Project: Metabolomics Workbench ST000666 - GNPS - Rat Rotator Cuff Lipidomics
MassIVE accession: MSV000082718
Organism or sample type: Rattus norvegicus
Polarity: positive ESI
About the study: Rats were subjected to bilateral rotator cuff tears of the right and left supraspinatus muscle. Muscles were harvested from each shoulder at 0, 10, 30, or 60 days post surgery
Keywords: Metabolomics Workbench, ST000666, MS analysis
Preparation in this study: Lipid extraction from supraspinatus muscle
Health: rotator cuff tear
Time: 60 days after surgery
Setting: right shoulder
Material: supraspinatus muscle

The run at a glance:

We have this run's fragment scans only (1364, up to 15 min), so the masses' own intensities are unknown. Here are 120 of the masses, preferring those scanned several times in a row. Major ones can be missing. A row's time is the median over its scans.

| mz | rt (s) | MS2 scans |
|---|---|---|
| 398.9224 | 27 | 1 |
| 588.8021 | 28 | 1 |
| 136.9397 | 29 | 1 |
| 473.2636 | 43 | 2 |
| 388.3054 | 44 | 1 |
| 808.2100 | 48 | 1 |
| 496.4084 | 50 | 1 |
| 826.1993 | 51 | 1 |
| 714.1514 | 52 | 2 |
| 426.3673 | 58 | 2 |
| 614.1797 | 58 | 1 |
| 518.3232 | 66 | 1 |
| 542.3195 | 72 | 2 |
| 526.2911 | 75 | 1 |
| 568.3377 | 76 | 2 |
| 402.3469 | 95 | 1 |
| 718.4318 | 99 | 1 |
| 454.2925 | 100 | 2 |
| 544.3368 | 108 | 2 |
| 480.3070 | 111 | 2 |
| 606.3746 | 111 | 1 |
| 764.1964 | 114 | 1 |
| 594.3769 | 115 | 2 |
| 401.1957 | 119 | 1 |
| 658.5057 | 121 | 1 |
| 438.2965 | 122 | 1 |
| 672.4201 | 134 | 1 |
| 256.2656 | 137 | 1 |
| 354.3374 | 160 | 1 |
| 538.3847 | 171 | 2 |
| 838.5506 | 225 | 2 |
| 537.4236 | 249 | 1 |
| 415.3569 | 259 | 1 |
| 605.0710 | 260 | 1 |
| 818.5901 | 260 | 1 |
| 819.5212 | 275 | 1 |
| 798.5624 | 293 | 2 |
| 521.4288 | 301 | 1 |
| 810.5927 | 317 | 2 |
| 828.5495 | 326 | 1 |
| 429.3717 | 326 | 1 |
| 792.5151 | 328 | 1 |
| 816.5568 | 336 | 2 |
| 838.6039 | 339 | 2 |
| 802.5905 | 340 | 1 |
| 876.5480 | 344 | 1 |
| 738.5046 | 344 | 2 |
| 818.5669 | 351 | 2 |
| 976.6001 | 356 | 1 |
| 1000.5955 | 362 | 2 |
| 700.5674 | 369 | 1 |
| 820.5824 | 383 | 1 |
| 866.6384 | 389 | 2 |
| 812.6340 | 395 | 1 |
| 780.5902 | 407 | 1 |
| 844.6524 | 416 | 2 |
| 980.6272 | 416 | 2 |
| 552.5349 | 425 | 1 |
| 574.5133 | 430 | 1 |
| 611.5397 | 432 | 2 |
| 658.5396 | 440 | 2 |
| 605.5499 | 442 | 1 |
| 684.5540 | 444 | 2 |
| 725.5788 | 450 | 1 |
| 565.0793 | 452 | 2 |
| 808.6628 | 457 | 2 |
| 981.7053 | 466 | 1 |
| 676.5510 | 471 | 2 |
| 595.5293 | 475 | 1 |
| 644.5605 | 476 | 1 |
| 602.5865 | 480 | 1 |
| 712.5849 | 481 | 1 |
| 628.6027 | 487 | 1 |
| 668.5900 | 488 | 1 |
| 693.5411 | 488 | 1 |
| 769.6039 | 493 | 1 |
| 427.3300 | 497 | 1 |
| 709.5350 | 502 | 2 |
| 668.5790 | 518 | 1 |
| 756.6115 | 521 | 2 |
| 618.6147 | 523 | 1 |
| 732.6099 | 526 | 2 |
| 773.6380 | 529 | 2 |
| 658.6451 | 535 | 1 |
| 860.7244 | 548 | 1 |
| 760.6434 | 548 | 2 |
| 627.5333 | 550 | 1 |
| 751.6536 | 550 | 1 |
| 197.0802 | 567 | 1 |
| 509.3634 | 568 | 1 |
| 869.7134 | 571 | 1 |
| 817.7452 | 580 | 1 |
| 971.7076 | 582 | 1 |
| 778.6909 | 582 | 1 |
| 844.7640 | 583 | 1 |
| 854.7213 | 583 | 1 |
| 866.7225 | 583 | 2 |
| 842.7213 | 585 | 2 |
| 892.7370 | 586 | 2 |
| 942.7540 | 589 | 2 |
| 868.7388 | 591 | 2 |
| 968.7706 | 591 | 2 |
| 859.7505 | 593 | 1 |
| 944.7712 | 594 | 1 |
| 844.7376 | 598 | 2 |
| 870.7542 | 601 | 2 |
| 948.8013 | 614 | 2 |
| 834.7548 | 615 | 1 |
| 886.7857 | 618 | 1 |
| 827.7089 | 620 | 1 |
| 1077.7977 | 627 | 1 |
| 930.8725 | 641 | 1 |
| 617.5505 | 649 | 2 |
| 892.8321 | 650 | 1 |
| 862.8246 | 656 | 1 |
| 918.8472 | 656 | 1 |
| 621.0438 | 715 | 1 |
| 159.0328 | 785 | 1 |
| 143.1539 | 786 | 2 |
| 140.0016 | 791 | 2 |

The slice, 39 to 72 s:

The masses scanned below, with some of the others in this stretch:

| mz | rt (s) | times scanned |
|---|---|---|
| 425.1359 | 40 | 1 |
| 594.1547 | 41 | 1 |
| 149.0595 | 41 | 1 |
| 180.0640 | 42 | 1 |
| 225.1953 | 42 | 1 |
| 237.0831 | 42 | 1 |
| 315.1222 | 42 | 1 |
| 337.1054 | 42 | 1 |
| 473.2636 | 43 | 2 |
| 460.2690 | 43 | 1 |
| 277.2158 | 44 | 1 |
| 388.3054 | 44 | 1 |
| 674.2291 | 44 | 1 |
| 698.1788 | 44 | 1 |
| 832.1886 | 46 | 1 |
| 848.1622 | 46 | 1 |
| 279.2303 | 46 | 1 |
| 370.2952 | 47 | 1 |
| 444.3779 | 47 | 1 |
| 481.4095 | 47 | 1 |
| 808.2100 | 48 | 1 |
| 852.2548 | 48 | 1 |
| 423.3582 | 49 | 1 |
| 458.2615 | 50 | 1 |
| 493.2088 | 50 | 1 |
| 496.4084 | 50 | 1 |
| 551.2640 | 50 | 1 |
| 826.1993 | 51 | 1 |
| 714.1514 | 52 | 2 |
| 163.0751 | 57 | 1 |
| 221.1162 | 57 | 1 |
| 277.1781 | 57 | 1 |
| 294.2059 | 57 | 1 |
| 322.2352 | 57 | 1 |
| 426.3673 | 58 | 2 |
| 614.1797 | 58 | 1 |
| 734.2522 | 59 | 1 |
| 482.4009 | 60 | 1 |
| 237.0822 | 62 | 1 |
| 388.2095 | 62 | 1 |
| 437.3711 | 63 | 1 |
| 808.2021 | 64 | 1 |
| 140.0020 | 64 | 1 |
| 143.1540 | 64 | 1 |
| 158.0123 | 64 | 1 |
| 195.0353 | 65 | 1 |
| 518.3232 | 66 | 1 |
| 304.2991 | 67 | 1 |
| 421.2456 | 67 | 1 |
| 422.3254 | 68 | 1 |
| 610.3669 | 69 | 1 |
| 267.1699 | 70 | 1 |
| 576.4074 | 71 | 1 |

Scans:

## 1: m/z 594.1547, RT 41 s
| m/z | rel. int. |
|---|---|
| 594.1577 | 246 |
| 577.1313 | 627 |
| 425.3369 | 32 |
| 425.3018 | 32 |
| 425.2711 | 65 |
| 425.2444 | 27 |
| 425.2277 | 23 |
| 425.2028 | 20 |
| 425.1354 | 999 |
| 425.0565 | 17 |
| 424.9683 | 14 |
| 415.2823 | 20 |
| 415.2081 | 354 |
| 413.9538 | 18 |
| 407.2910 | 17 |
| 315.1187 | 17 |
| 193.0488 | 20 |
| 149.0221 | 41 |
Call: Candidate ion formulas, none certain: C28H32BrF3N3O3+ 0.17.

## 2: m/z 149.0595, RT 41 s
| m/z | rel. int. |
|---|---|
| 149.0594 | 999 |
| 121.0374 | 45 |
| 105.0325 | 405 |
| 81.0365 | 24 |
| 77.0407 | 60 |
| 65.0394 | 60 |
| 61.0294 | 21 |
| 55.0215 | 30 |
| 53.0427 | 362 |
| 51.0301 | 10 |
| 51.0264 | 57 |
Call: Tentatively 2-Hydroxyethyl benzoate, O=C(OCCO)c1ccccc1 (C9H10O3, [M+H-H2O]+).

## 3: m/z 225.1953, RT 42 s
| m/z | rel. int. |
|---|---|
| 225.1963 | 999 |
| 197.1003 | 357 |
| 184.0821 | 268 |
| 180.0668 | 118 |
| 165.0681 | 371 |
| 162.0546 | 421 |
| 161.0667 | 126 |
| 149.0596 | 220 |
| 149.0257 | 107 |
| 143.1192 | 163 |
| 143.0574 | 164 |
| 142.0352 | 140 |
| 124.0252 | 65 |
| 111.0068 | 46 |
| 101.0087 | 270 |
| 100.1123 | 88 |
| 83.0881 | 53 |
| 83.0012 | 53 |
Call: Low-mass fragments fit 100.1123 C6H14N+.

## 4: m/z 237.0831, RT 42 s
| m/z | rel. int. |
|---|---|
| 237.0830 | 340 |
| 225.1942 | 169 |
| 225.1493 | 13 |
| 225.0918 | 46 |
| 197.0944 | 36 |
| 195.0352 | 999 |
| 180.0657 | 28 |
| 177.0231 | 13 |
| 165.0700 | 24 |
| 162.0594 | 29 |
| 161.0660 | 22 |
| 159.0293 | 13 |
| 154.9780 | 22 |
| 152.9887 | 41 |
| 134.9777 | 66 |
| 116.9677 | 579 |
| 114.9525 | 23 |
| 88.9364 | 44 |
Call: Likely inorganic or metal-containing ion.

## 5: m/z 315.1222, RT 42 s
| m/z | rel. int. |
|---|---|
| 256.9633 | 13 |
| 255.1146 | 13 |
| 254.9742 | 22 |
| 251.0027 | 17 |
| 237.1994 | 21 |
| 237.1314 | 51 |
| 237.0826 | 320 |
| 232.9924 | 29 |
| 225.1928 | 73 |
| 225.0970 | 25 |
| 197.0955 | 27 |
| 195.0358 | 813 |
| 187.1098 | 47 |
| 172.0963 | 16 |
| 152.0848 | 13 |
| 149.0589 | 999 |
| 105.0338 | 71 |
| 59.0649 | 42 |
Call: Composition C18H19O5+; not identified further. A better scan would help confirm this. Much of the strong signal is not assigned to this ion.

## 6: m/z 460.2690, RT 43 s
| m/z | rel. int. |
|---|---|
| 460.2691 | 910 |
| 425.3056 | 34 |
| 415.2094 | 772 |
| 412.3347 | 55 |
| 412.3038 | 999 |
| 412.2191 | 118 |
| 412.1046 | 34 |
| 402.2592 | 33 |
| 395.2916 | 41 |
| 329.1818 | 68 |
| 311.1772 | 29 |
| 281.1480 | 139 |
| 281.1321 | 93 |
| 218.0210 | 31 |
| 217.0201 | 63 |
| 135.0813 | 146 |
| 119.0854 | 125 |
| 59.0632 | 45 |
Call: Neutral losses: C2H7N to 415.2094. Low-mass fragments fit 135.0813 C9H11O+, 119.0854 C9H11+.

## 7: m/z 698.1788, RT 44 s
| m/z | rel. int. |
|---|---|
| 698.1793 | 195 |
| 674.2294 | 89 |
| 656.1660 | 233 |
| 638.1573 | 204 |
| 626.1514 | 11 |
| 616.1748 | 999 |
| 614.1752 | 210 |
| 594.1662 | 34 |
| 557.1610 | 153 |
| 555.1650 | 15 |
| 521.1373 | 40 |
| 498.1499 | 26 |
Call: Neutral losses: C2H2O to 656.1660, C2H4O2 to 638.1573, C2H8NO4P to 557.1610.

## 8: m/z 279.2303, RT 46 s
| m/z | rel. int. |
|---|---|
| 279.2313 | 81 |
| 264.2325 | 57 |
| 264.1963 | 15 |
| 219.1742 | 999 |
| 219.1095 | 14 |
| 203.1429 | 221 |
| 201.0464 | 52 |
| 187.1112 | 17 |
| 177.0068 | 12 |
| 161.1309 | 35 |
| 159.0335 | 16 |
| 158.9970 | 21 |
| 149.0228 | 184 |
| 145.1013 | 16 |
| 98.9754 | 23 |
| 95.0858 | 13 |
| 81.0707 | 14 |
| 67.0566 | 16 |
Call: Tentative composition C18H31O2+. A better scan would help confirm this.
Peak assignments:
279.2313 = C18H31O2+ (precursor)
219.1742 = C15H23O+ (loss of C3H8O)

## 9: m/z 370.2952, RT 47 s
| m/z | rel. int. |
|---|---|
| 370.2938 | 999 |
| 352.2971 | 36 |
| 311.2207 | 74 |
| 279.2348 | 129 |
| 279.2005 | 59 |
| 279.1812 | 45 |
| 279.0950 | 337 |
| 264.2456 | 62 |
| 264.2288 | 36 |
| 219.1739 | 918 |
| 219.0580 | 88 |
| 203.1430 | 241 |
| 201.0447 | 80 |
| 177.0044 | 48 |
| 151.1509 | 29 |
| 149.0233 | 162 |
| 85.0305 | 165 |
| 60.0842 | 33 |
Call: Tentative composition C21H40NO4+. This spectrum alone may not be enough to confirm it. Much of the strong signal is not assigned to this ion.

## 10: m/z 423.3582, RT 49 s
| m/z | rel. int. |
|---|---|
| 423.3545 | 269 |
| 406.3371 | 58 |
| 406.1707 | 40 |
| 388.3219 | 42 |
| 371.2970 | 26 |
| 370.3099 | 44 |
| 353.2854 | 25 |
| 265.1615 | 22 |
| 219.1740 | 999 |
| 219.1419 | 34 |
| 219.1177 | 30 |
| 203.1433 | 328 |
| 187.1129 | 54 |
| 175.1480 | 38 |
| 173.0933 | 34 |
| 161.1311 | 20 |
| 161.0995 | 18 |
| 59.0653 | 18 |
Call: Tentative composition C25H47N2O3+.
Peak assignments:
423.3545 = C25H47N2O3+ (precursor)
388.3219 = C25H42NO2+ (loss of H2O + NH3)
370.3099 = C25H40NO+ (loss of 2 H2O + NH3)
219.1740 = C15H23O+
203.1433 = C14H19O+

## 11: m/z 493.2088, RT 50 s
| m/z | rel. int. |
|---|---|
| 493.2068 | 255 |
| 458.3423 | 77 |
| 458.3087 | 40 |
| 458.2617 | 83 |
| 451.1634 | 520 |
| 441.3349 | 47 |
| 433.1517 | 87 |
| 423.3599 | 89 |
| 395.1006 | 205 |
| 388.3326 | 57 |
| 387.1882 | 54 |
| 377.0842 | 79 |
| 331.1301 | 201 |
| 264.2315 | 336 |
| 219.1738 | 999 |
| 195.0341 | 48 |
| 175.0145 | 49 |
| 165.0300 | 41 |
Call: Neutral losses: C3H6 to 451.1634. Candidate ion formulas, none certain: C26H29N4O6+ 0.12.

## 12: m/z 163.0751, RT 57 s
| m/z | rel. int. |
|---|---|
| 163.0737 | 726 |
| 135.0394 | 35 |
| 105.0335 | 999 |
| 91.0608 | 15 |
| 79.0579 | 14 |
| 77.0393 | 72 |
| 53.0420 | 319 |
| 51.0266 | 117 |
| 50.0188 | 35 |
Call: Tentative composition C10H11O2+. May be an in-source fragment.
Peak assignments:
163.0737 = C10H11O2+ (precursor)
105.0335 = C7H5O+ (loss of C3H6O)
77.0393 = C6H5+ (loss of C4H6O2)

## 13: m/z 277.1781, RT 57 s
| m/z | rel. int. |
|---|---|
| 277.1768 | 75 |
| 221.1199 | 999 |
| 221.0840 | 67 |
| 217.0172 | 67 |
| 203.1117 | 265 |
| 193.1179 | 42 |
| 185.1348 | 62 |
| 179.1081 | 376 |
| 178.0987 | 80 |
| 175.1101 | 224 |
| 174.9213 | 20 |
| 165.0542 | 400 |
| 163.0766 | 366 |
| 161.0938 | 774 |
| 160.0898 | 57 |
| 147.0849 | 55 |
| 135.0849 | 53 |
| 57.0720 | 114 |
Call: Composition C17H25O3+; not identified further. A better scan would help confirm this. Much of the strong signal is not assigned to this ion.

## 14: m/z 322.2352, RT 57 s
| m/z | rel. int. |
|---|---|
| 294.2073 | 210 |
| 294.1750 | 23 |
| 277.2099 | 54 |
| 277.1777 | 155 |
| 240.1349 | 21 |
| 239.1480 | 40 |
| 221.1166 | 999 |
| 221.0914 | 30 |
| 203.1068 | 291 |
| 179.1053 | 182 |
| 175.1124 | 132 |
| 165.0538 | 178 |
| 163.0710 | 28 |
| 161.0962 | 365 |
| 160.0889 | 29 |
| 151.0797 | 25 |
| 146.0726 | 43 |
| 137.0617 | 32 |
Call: Tentative composition C17H33NNaO3+. A better scan would help confirm this.

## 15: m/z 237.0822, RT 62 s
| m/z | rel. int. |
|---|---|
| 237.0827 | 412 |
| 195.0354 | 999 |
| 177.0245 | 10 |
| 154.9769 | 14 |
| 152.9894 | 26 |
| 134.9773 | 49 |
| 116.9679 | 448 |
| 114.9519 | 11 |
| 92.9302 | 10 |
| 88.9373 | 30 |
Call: Likely inorganic or metal-containing ion.

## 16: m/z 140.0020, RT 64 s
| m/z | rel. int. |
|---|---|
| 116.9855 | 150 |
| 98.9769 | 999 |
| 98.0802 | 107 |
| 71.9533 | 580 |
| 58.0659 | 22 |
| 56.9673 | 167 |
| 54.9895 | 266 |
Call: Likely inorganic or metal-containing ion.

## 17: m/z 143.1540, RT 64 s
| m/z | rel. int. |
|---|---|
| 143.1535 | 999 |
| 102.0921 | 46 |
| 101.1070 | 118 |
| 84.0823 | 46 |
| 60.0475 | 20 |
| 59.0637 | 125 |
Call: Ion C8H19N2+, likely [M+H]+ of C8H18N2; structure open.

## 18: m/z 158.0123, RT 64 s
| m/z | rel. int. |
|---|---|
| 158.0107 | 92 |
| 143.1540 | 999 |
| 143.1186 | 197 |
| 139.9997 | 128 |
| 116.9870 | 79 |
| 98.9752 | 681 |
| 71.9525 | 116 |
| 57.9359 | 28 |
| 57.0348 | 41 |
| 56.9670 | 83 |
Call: Likely inorganic or metal-containing ion. A better scan would help confirm this.

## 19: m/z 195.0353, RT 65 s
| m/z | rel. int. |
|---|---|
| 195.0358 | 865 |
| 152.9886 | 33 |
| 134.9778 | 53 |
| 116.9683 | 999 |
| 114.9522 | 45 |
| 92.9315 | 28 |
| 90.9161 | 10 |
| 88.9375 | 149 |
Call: Likely inorganic or metal-containing ion.

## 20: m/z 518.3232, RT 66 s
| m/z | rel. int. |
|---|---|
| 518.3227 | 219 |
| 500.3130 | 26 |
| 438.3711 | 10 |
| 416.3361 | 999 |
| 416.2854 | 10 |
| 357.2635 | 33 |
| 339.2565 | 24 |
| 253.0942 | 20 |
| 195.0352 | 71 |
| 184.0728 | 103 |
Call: Tentative composition C26H49NO7P+.

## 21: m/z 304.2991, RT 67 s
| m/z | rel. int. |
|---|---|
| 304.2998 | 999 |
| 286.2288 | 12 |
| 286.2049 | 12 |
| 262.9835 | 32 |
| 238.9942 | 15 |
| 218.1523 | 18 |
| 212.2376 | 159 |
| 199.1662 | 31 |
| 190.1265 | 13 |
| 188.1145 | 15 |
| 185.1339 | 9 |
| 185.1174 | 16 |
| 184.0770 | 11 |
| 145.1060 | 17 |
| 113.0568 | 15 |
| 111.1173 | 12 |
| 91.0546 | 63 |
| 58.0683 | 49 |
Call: Composition C21H38N+; not identified further.
Peak assignments:
304.2998 = C21H38N+ (precursor)
212.2376 = C14H30N+ (loss of C7H8)
111.1173 = C8H15+ (loss of C13H23N)
91.0546 = C7H7+

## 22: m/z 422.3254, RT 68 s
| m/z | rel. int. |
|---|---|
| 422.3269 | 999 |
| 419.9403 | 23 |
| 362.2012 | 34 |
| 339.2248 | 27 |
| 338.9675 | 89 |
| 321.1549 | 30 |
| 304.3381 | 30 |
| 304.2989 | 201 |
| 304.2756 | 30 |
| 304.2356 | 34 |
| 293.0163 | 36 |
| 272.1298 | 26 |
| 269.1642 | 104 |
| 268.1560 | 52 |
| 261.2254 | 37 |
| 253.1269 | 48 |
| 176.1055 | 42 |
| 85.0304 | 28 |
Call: Tentative composition C25H44NO4+. A better scan would help confirm this.

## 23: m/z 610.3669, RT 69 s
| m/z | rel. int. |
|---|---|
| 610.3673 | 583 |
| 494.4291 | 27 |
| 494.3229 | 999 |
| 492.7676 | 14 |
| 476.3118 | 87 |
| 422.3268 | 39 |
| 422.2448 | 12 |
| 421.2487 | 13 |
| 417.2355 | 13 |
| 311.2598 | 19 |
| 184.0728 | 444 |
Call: Likely the lipid PC 21:1;O2 (C29H56NO10P, [M+H]+). A better scan would help confirm this.
Peak assignments:
610.3673 = C29H57NO10P+ (precursor)
494.3229 = C24H49NO7P+ (loss of C5H8O3)
476.3118 = C24H47NO6P+ (loss of C5H10O4)
184.0728 = C5H15NO4P+

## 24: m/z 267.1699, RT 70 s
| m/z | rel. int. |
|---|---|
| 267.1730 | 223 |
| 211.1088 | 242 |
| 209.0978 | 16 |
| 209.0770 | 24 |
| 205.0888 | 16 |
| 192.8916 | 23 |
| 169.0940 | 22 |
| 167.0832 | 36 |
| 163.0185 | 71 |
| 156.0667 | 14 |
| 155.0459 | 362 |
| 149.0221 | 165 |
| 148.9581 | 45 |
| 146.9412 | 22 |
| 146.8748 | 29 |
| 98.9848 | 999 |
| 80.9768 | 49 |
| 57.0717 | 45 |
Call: Likely Tributyl phosphate, CCCCOP(=O)(OCCCC)OCCCC (C12H27O4P, [M+H]+).
Structure candidates for C12H27O4P [M+H]+, most likely first:
0.73 Tributyl phosphate, CCCCOP(=O)(OCCCC)OCCCC
0.04 Triisobutyl phosphate, CC(C)COP(=O)(OCC(C)C)OCC(C)C
0.23 none of these
Peak assignments:
267.1730 = C12H28O4P+ (precursor)
211.1088 = C8H20O4P+ from *OP(=O)(OCCCC)OCCCC
155.0459 = C4H12O4P+ (loss of C8H16)
98.9848 = H4O4P+ (loss of C12H24)

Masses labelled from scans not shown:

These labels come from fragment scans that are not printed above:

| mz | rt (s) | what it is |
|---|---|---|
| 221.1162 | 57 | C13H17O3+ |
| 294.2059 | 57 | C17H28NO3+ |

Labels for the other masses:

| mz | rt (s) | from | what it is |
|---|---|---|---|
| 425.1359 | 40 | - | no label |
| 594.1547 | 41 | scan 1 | no label |
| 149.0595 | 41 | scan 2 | tentatively 2-Hydroxyethyl benzoate, C9H10O3 [M+H-H2O]+, usually a lab contaminant |
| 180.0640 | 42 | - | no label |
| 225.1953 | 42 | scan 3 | no label |
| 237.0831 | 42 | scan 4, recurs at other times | probably an inorganic or metal-containing ion (perhaps background, or a peak's tail) |
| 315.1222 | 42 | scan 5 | probably C18H19O5+ (the spectrum may be mixed) |
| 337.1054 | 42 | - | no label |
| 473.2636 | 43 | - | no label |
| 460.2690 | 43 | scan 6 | no label |
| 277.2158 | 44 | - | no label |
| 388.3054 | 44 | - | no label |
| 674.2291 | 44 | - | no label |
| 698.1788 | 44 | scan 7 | no label |
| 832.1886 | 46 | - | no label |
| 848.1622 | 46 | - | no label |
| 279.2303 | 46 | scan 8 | tentatively C18H31O2+ |
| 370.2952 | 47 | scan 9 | tentatively C21H40NO4+ (the spectrum may be mixed) |
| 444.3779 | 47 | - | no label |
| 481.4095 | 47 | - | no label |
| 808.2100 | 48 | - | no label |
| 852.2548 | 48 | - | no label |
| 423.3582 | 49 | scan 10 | tentatively C25H47N2O3+ |
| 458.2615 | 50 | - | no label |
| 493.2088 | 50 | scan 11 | no label |
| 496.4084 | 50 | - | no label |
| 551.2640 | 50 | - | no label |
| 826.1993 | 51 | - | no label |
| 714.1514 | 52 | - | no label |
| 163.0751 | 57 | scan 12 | tentatively C10H11O2+ |
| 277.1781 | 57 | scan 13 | probably C17H25O3+ (the spectrum may be mixed) |
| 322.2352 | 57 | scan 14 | tentatively C17H33NNaO3+ |
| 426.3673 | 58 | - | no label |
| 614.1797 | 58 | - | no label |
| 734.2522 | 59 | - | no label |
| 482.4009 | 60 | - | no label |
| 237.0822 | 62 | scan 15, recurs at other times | probably an inorganic or metal-containing ion (perhaps background, or a peak's tail) |
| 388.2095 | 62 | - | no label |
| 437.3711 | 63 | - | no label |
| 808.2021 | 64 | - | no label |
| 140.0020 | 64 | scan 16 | probably an inorganic or metal-containing ion |
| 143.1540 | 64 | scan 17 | probably C8H18N2 [M+H]+ |
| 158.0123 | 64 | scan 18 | probably an inorganic or metal-containing ion |
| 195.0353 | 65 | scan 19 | probably an inorganic or metal-containing ion |
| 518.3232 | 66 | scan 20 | tentatively C26H49NO7P+ |
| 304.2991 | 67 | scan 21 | C21H38N+ |
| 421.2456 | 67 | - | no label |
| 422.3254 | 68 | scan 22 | tentatively C25H44NO4+ |
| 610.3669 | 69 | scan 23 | likely PC 21:1;O2, C29H56NO10P [M+H]+ |
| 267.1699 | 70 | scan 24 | likely Tributyl phosphate, C12H27O4P [M+H]+, usually a lab contaminant |
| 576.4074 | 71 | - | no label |